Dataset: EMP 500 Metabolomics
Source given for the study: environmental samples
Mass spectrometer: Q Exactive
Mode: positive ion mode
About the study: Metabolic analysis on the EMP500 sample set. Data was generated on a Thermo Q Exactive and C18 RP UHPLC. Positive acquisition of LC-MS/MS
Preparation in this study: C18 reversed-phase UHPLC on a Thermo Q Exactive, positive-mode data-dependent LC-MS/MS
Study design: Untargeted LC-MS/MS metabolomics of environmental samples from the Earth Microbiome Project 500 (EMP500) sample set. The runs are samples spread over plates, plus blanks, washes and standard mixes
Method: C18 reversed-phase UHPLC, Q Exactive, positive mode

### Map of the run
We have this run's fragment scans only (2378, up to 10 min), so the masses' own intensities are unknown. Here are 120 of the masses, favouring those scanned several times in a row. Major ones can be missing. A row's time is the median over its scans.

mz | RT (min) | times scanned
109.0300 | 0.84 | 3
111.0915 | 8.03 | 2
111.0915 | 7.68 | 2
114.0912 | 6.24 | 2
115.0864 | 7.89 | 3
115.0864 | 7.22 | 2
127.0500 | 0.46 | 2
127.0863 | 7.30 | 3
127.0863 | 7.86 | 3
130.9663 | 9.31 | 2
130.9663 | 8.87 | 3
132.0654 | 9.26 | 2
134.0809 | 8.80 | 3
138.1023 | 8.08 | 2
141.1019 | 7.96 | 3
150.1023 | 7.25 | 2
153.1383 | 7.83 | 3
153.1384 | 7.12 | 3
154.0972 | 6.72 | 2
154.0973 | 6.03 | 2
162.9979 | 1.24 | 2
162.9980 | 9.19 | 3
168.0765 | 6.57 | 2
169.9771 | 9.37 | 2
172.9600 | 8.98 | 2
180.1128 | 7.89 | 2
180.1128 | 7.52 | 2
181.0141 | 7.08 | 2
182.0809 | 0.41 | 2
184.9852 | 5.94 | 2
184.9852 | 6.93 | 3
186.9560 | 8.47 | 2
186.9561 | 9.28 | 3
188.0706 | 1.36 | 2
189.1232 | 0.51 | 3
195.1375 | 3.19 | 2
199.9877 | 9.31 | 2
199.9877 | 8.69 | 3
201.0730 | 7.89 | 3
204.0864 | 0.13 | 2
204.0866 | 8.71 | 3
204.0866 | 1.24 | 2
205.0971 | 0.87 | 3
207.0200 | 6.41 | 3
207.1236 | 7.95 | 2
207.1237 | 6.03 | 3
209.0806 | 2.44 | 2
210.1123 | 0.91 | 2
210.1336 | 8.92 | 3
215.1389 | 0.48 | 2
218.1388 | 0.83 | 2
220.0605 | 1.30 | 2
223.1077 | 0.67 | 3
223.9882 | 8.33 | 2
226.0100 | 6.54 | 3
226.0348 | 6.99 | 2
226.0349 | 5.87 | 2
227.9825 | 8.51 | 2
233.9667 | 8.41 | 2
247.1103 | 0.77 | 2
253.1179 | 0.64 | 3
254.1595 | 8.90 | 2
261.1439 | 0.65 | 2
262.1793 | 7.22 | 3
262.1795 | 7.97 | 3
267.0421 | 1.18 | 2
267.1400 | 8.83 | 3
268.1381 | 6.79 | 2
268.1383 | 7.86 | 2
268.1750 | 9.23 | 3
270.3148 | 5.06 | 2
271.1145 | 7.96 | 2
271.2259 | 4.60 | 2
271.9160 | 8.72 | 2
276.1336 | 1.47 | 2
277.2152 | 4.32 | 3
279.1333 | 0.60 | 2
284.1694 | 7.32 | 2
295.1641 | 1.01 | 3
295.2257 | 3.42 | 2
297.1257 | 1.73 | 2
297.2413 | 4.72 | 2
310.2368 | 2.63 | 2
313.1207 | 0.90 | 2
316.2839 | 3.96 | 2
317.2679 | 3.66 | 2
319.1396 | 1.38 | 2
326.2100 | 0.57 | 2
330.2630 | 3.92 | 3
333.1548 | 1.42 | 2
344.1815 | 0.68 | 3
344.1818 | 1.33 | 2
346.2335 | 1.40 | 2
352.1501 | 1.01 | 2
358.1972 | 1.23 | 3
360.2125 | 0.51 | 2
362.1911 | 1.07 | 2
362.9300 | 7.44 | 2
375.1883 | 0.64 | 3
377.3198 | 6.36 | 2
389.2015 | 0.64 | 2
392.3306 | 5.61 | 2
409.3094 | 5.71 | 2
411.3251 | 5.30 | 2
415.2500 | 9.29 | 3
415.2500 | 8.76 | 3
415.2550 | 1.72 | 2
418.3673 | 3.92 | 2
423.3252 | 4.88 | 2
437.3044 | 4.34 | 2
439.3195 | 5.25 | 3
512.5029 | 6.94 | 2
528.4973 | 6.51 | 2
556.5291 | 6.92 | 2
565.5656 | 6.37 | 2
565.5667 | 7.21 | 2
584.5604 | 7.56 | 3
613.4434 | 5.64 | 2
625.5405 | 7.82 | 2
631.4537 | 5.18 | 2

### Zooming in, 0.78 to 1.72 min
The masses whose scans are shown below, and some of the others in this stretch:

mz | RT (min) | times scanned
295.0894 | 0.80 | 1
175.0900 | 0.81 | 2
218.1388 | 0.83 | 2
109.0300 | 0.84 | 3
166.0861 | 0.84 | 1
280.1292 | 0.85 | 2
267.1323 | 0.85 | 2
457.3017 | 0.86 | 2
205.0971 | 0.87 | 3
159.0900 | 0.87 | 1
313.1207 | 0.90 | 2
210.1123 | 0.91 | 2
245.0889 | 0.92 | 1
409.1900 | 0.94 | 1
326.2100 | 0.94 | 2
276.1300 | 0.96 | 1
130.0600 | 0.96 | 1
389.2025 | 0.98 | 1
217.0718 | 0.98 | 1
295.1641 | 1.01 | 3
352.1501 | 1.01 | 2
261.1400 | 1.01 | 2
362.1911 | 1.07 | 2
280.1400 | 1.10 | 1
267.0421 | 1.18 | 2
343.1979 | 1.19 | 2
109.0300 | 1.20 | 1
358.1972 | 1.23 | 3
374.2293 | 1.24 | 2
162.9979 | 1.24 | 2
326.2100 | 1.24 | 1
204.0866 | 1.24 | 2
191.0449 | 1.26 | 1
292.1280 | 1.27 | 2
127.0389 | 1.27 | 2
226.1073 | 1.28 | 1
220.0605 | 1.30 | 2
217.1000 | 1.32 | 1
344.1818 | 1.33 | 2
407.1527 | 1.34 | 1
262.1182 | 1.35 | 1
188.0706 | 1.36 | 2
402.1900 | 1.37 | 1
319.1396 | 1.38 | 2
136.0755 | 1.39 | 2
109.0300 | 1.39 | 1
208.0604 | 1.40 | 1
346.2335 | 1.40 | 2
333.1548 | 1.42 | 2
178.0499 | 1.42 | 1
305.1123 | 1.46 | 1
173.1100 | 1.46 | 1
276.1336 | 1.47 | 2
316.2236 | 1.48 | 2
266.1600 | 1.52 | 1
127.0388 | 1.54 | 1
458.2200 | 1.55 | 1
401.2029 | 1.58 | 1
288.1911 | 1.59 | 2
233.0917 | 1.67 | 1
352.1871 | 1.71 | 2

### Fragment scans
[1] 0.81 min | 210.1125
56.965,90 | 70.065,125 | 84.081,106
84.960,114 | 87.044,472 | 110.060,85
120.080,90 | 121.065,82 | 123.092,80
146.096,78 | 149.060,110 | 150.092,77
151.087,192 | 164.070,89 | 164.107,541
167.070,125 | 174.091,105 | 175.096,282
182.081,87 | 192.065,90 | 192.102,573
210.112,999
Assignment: C11H16NO3+; most likely C11H15NO3 as [M+H]+. No structure assigned.
Fragment ions:
  210.112 C11H16NO3+ precursor
  192.102 C11H14NO2+ loss of H2O
  182.081 C9H12NO3+ loss of C2H4
  174.091 C11H12NO+ loss of 2 H2O
  167.070 C9H11O3+ loss of C2H5N
  164.107 C10H14NO+ loss of CH2O2
  164.070 C9H10NO2+ loss of C2H6O
  150.092 C9H12NO+ loss of C2H4O2
  149.060 C9H9O2+ loss of C2H7NO
  146.096 C10H12N+ loss of CH2O2 + H2O
  121.065 C8H9O+ loss of C3H7NO2
  120.080 C8H10N+ loss of C3H6O3
  110.060 C6H8NO+
  87.044 C4H7O2+
  84.081 C5H10N+
  70.065 C4H8N+

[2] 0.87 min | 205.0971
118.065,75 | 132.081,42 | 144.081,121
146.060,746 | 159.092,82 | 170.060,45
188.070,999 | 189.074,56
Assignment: Level 2: Tryptophan | C11H12N2O2 | [M+H]+ | c1[nH]c2ccccc2c1CC(N)C(=O)O The spectrum does not separate it from O=C(O)CNCc1c[nH]c2ccccc12.
Fragment ions:
  188.070 C11H10NO2+ loss of NH3
  170.060 C11H8NO+ loss of H2O + NH3
  159.092 C10H11N2+ loss of CH2O2
  146.060 C9H8NO+ loss of C2H5NO
  144.081 C10H10N+ loss of CH3NO2
  132.081 C9H10N+ loss of C2H3NO2
  118.065 C8H8N+ loss of C3H5NO2

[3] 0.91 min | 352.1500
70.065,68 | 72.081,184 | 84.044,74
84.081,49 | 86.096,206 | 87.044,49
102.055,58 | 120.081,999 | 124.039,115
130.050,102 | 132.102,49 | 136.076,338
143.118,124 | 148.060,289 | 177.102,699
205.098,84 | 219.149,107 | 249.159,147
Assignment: C16H22N3O6+; most likely C16H21N3O6 as [M+H]+. No structure assigned.
Ranked candidates for C16H21N3O6 [M+H]+:
  Gly-Phe-Glu, NCC(=O)NC(Cc1ccccc1)C(=O)NC(CCC(=O)O)C(=O)O, p=0.06
  Phe-Gly-Glu, NC(Cc1ccccc1)C(=O)NCC(=O)NC(CCC(=O)O)C(=O)O, p=0.05
  other, p=0.89
Fragment ions:
  249.159 C14H21N2O2+
  219.149 C13H19N2O+
  205.098 C11H13N2O2+
  177.102 C10H13N2O+
  148.060 C5H10NO4+
  143.118 C7H15N2O+
  136.076 C8H10NO+
  132.102 C6H14NO2+
  130.050 C5H8NO3+
  124.039 C6H6NO2+
  120.081 C8H10N+
  102.055 C4H8NO2+
  87.044 C4H7O2+
  86.096 C5H12N+
  84.081 C5H10N+
  84.044 C4H6NO+
  72.081 C4H10N+
  70.065 C4H8N+

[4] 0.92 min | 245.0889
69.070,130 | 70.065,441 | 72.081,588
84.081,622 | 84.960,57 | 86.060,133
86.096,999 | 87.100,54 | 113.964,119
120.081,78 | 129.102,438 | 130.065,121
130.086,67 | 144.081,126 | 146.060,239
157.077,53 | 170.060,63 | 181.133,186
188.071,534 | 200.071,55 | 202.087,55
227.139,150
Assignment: By mass alone: 144.081 C10H10N+, 130.086 C6H12NO2+, 130.065 C9H8N+, 120.081 C8H10N+, 86.096 C5H12N+, 86.060 C4H8NO+, 84.081 C5H10N+, 72.081 C4H10N+, 70.065 C4H8N+, 69.070 C5H9+. Commonly read as 86.096 (leucine or isoleucine immonium), 84.081 (lysine or pipecolate immonium), 70.065 (proline immonium), though other structures fit. Formula: undetermined. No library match.

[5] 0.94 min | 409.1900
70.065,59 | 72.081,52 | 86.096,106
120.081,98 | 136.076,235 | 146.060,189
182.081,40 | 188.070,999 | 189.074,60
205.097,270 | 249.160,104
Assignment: Appears at about the same time as scan 2, and the two masses fit one molecule, C11H12N2O2, as [M+H]+ there and [2M+H]+ here. Going by this scan only: By mass alone: 120.081 C8H10N+, 86.096 C5H12N+, 72.081 C4H10N+, 70.065 C4H8N+. Ranked ion formulas (unconfirmed): C19H29N4O4S+, score 0.13. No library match.

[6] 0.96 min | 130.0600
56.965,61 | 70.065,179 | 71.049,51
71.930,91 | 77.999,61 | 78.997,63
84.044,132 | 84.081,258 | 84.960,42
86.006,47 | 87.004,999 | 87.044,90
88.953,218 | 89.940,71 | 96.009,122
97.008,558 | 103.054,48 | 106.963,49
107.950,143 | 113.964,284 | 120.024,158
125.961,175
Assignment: By mass alone: 87.044 C4H7O2+, 84.044 C4H6NO+. Formula: undetermined. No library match.

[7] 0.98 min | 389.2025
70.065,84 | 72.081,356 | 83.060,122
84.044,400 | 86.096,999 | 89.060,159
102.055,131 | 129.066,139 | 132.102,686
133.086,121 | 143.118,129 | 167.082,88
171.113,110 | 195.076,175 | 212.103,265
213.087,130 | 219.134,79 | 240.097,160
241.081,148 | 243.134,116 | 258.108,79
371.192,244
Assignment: C16H29N4O7+; most likely C16H28N4O7 as [M+H]+. No structure assigned.
Ranked candidates for C16H28N4O7 [M+H]+:
  Gln-Glu-Ile, CCC(C)C(NC(=O)C(CCC(=O)O)NC(=O)C(N)CCC(N)=O)C(=O)O, p=0.06
  Glu-Gln-Ile, CCC(C)C(NC(=O)C(CCC(N)=O)NC(=O)C(N)CCC(=O)O)C(=O)O, p=0.04
  other, p=0.90
Fragment ions:
  371.192 C16H27N4O6+ loss of H2O
  258.108 C10H16N3O5+
  243.134 C11H19N2O4+
  241.081 C10H13N2O5+
  240.097 C10H14N3O4+
  219.134 C9H19N2O4+
  213.087 C9H13N2O4+
  212.103 C9H14N3O3+
  195.076 C9H11N2O3+
  171.113 C8H15N2O2+
  167.082 C8H11N2O2+
  143.118 C7H15N2O+
  133.086 C6H13O3+
  132.102 C6H14NO2+
  129.066 C5H9N2O2+
  102.055 C4H8NO2+
  89.060 C4H9O2+
  86.096 C5H12N+
  84.044 C4H6NO+
  83.060 C4H7N2+
  72.081 C4H10N+
  70.065 C4H8N+

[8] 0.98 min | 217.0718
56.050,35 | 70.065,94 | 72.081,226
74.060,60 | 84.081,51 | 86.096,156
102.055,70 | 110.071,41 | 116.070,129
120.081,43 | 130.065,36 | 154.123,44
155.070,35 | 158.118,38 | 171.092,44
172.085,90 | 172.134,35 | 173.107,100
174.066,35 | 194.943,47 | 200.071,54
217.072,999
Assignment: Mass differences fit HNCO to 174.066. By mass alone: 120.081 C8H10N+, 116.070 C5H10NO2+, 102.055 C4H8NO2+, 86.096 C5H12N+, 74.060 C3H8NO+, 70.065 C4H8N+, 56.050 C3H6N+. Commonly read as 120.081 (phenylalanine immonium), 86.096 (leucine or isoleucine immonium), 70.065 (proline immonium), though other structures fit. Formula: undetermined. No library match.

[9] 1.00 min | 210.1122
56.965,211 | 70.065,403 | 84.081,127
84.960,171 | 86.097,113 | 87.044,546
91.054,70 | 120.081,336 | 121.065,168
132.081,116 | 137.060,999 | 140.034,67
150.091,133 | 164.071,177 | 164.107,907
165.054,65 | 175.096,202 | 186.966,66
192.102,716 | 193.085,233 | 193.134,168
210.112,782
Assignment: C11H16NO3+; most likely C11H15NO3 as [M+H]+. No structure assigned.
Ranked candidates for C11H15NO3 [M+H]+:
  C3:0 Dopamine, CCC(=O)NCCc1ccc(O)c(O)c1, p=0.05
  1-[2-(3,4-dihydroxyphenyl)ethylamino]propan-2-one, CC(=O)CNCCc1ccc(O)c(O)c1, p=0.03
  2-amino-3-(4-methoxyphenyl)-2-methylpropanoic acid, COc1ccc(CC(C)(N)C(=O)O)cc1, p=0.03
  other, p=0.89
Fragment ions:
  210.112 C11H16NO3+ precursor
  192.102 C11H14NO2+ loss of H2O
  165.054 C9H9O3+ loss of C2H7N
  164.107 C10H14NO+ loss of CH2O2
  164.071 C9H10NO2+ loss of C2H6O
  150.091 C9H12NO+ loss of C2H4O2
  140.034 C6H6NO3+ loss of C5H10
  137.060 C8H9O2+ loss of C3H7NO
  132.081 C9H10N+ loss of C2H6O3
  121.065 C8H9O+ loss of C3H7NO2
  120.081 C8H10N+ loss of C3H6O3
  91.054 C7H7+
  87.044 C4H7O2+
  86.097 C5H12N+
  84.081 C5H10N+
  70.065 C4H8N+

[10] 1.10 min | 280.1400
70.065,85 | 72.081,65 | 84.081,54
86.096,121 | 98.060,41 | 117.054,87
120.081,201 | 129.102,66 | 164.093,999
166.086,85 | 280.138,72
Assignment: Best ion formula, uncertain: C12H18N5O3+.
Ranked candidates for C12H17N5O3 [M+H]+:
  CN(C)c1ncnc2c1ncn2C1CC(O)C(CO)O1, p=0.08
  N6-Ethyl-deoxyadenosine, CCNc1ncnc2c1ncn2C1CC(O)C(CO)O1, p=0.04
  other, p=0.88
Fragment ions:
  280.138 C12H18N5O3+ precursor
  166.086 C9H12NO2+
  164.093 C7H10N5+
  129.102 C6H13N2O+
  120.081 C8H10N+
  117.054 C5H9O3+
  98.060 C5H8NO+
  86.096 C5H12N+
  84.081 C5H10N+
  72.081 C4H10N+
  70.065 C4H8N+

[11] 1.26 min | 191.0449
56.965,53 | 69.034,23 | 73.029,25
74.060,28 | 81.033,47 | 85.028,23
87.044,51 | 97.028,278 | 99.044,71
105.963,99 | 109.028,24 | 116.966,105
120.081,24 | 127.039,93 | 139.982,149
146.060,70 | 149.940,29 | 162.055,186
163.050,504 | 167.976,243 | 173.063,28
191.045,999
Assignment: C9H7N2O3+; most likely C9H6N2O3 as [M+H]+. No structure assigned.

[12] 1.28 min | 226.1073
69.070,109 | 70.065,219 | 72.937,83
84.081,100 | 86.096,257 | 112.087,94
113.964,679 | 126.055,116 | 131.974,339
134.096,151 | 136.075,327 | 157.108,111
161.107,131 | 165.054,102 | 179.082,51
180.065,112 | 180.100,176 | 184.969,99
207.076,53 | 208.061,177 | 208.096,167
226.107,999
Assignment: Best ion formula, uncertain: C11H16NO4+. Another ion of the same compound would help confirm this.

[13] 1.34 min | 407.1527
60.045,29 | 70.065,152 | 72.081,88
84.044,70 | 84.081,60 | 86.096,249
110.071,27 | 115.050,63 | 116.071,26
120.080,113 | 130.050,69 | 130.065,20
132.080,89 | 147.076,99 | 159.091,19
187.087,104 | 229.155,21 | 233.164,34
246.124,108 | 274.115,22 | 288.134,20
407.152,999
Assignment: By mass alone: 159.091 C10H11N2+, 147.076 C5H11N2O3+, 132.080 C9H10N+, 130.065 C9H8N+, 130.050 C5H8NO3+, 120.080 C8H10N+, 116.071 C5H10NO2+, 115.050 C4H7N2O2+, 86.096 C5H12N+, 84.081 C5H10N+, 84.044 C4H6NO+, 72.081 C4H10N+, 70.065 C4H8N+, 60.045 C2H6NO+. Commonly read as 120.080 (phenylalanine immonium), 86.096 (leucine or isoleucine immonium), 84.081 (lysine or pipecolate immonium), though other structures fit. Formula: undetermined. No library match.

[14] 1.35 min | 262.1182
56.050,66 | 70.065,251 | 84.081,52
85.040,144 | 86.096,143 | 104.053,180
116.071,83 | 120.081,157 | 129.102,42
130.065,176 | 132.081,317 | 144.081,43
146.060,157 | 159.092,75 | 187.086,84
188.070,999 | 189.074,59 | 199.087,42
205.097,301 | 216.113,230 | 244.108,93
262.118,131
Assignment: Tentatively Glycyl-tryptophan, NCC(=O)NC(Cc1c[nH]c2ccccc12)C(=O)O or a related isomer (C13H15N3O3, [M+H]+). Class: Carboxylic acids and derivatives.
Fragment ions:
  262.118 C13H16N3O3+ precursor
  244.108 C13H14N3O2+ loss of H2O
  216.113 C12H14N3O+ loss of CH2O2
  205.097 C11H13N2O2+ loss of C2H3NO
  199.087 C12H11N2O+ loss of CH5NO2
  188.070 C11H10NO2+ loss of C2H6N2O
  187.086 C11H11N2O+ loss of C2H5NO2
  159.092 C10H11N2+
  146.060 C9H8NO+
  144.081 C10H10N+
  132.081 C9H10N+
  130.065 C9H8N+
  120.081 C8H10N+
  116.071 C5H10NO2+
  86.096 C5H12N+
  85.040 C3H5N2O+
  84.081 C5H10N+
  70.065 C4H8N+
  56.050 C3H6N+

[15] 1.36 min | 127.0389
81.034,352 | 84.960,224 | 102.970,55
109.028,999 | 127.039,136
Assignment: Composition C6H7O3+; not identified further.
Fragment ions:
  127.039 C6H7O3+ precursor
  109.028 C6H5O2+ loss of H2O
  81.034 C5H5O+ loss of CH2O2

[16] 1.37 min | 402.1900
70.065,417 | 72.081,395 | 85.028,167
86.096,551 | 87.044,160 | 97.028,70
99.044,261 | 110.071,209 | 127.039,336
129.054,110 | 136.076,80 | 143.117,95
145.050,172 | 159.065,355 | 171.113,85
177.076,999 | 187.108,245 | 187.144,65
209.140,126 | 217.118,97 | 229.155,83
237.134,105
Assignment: By mass alone: 136.076 C8H10NO+, 87.044 C4H7O2+, 86.096 C5H12N+, 85.028 C4H5O2+, 72.081 C4H10N+, 70.065 C4H8N+. Commonly read as 86.096 (leucine or isoleucine immonium), 70.065 (proline immonium), though other structures fit. Formula: undetermined. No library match.

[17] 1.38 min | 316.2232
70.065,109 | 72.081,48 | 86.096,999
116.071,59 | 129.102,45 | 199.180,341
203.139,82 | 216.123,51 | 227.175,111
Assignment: C15H30N3O4+; most likely C15H29N3O4 as [M+H]+. No structure assigned.
Fragment ions:
  227.175 C12H23N2O2+ loss of C3H7NO2
  216.123 C10H18NO4+
  203.139 C9H19N2O3+
  199.180 C11H23N2O+
  129.102 C6H13N2O+
  116.071 C5H10NO2+
  86.096 C5H12N+
  72.081 C4H10N+
  70.065 C4H8N+

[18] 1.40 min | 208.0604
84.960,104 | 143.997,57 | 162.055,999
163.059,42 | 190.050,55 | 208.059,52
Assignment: C10H10NO4+; most likely C10H9NO4 as [M+H]+. No structure assigned.
Fragment ions:
  208.059 C10H10NO4+ precursor
  190.050 C10H8NO3+ loss of H2O
  162.055 C9H8NO2+ loss of CH2O2

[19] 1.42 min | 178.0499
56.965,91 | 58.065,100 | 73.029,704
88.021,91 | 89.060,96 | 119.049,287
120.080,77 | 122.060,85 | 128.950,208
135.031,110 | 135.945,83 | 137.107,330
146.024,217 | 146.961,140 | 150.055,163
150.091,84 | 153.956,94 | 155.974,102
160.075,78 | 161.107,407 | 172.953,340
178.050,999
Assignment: Best ion formula, uncertain: C9H8NO3+.

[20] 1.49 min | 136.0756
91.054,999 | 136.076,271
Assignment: Composition C8H10NO+; not identified further.
Fragment ions:
  136.076 C8H10NO+ precursor
  91.054 C7H7+ loss of CH3NO

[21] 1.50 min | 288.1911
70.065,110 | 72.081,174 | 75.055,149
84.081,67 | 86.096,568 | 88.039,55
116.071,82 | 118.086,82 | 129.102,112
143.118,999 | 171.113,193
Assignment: C13H26N3O4+; most likely C13H25N3O4 as [M+H]+. No structure assigned.
Ranked candidates for C13H25N3O4 [M+H]+:
  Gly-Ile-Val, CCC(C)C(NC(=O)CN)C(=O)NC(C(=O)O)C(C)C, p=0.23
  Gly-Leu-Val, CC(C)CC(NC(=O)CN)C(=O)NC(C(=O)O)C(C)C, p=0.07
  other, p=0.70
Fragment ions:
  171.113 C8H15N2O2+
  143.118 C7H15N2O+
  129.102 C6H13N2O+
  118.086 C5H12NO2+
  116.071 C5H10NO2+
  88.039 C3H6NO2+
  86.096 C5H12N+
  84.081 C5H10N+
  75.055 C2H7N2O+
  72.081 C4H10N+
  70.065 C4H8N+

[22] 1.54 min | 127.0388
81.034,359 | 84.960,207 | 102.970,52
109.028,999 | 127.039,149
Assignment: Composition C6H7O3+; not identified further.
Fragment ions:
  127.039 C6H7O3+ precursor
  109.028 C6H5O2+ loss of H2O
  81.034 C5H5O+ loss of CH2O2

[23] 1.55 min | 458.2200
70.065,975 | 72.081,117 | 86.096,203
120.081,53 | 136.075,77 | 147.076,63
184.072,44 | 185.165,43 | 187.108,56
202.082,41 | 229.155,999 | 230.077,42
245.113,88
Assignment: By mass alone: 147.076 C5H11N2O3+, 120.081 C8H10N+, 86.096 C5H12N+, 72.081 C4H10N+, 70.065 C4H8N+. Commonly read as 70.065 (proline immonium), though other structures fit. Formula: undetermined. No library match.

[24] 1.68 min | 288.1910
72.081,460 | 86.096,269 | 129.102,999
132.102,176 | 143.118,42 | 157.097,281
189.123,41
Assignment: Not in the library, but it fragments like ValylIsoleucine (CCC(C)C(NC(=O)C(N)C(C)C)C(=O)O) offset by +57.0215 = +C2H3NO. (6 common, 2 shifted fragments) Ion C13H26N3O4+, neutral C13H25N3O4. Treat the relationship as a lead only.
Fragment ions:
  189.123 C8H17N2O3+ loss of C5H9NO
  143.118 C7H15N2O+
  132.102 C6H14NO2+
  129.102 C6H13N2O+
  86.096 C5H12N+
  72.081 C4H10N+

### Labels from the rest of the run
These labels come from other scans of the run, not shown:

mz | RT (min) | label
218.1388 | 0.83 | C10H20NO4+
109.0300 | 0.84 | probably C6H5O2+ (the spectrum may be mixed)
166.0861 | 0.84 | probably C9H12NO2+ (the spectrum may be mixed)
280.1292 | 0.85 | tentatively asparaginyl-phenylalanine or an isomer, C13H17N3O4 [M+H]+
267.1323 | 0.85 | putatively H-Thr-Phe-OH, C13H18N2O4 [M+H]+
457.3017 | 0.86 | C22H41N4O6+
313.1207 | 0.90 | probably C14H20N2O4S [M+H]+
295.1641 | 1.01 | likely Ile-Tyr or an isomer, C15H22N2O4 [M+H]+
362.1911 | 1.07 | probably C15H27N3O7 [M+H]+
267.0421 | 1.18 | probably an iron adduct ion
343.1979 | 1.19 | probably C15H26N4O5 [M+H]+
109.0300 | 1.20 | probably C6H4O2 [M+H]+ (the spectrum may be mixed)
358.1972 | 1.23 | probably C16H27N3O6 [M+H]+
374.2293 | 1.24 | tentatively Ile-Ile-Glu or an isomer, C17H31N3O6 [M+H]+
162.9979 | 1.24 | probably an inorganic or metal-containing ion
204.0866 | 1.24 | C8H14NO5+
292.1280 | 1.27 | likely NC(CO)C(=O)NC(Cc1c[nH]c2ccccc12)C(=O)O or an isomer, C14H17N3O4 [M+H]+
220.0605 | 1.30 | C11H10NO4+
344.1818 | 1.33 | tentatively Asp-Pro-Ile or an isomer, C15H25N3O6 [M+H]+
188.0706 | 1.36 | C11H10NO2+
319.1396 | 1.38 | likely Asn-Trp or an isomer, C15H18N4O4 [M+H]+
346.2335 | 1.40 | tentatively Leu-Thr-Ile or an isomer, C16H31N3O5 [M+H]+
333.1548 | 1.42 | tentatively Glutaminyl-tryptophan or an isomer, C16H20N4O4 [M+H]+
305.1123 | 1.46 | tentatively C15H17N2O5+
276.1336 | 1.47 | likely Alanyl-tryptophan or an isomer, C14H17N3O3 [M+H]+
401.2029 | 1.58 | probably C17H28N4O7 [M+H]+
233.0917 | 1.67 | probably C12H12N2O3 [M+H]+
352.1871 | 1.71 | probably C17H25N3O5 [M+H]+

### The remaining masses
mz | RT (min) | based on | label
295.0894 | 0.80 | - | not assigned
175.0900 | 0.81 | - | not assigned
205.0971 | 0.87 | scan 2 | putatively Tryptophan or an isomer, C11H12N2O2 [M+H]+
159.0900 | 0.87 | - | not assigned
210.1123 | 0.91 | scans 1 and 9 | probably C11H15NO3 [M+H]+
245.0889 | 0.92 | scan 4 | not assigned
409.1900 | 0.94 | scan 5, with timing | probably [2M+H]+ of the molecule that gives 205.0971 (putatively Tryptophan or an isomer)
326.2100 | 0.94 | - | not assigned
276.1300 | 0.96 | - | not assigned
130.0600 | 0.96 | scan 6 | not assigned
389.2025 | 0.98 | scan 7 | probably C16H28N4O7 [M+H]+
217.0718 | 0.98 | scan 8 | not assigned
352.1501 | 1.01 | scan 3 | probably C16H21N3O6 [M+H]+
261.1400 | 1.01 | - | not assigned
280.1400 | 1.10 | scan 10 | tentatively C12H18N5O3+
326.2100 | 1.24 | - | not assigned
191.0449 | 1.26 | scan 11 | probably C9H6N2O3 [M+H]+
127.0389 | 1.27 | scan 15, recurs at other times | C6H7O3+ (perhaps background, or a peak's tail)
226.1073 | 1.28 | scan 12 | tentatively C11H16NO4+
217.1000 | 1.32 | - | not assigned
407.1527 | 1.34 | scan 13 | not assigned
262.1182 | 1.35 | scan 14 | tentatively Glycyl-tryptophan or an isomer, C13H15N3O3 [M+H]+
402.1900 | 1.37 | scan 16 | not assigned
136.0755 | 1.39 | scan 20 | C8H10NO+
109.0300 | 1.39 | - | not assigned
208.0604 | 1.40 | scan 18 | probably C10H9NO4 [M+H]+
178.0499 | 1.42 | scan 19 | tentatively C9H8NO3+
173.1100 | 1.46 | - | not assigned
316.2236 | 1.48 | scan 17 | probably C15H29N3O4 [M+H]+
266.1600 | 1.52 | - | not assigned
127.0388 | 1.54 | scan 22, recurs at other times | C6H7O3+ (perhaps background, or a peak's tail)
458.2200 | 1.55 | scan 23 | not assigned
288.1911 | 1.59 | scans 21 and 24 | probably C13H25N3O4 [M+H]+

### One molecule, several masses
- At 0.87 min, 2 masses probably come from one molecule, putatively Tryptophan or an isomer (C11H12N2O2): 205.0971 [M+H]+ and 409.1900 [2M+H]+.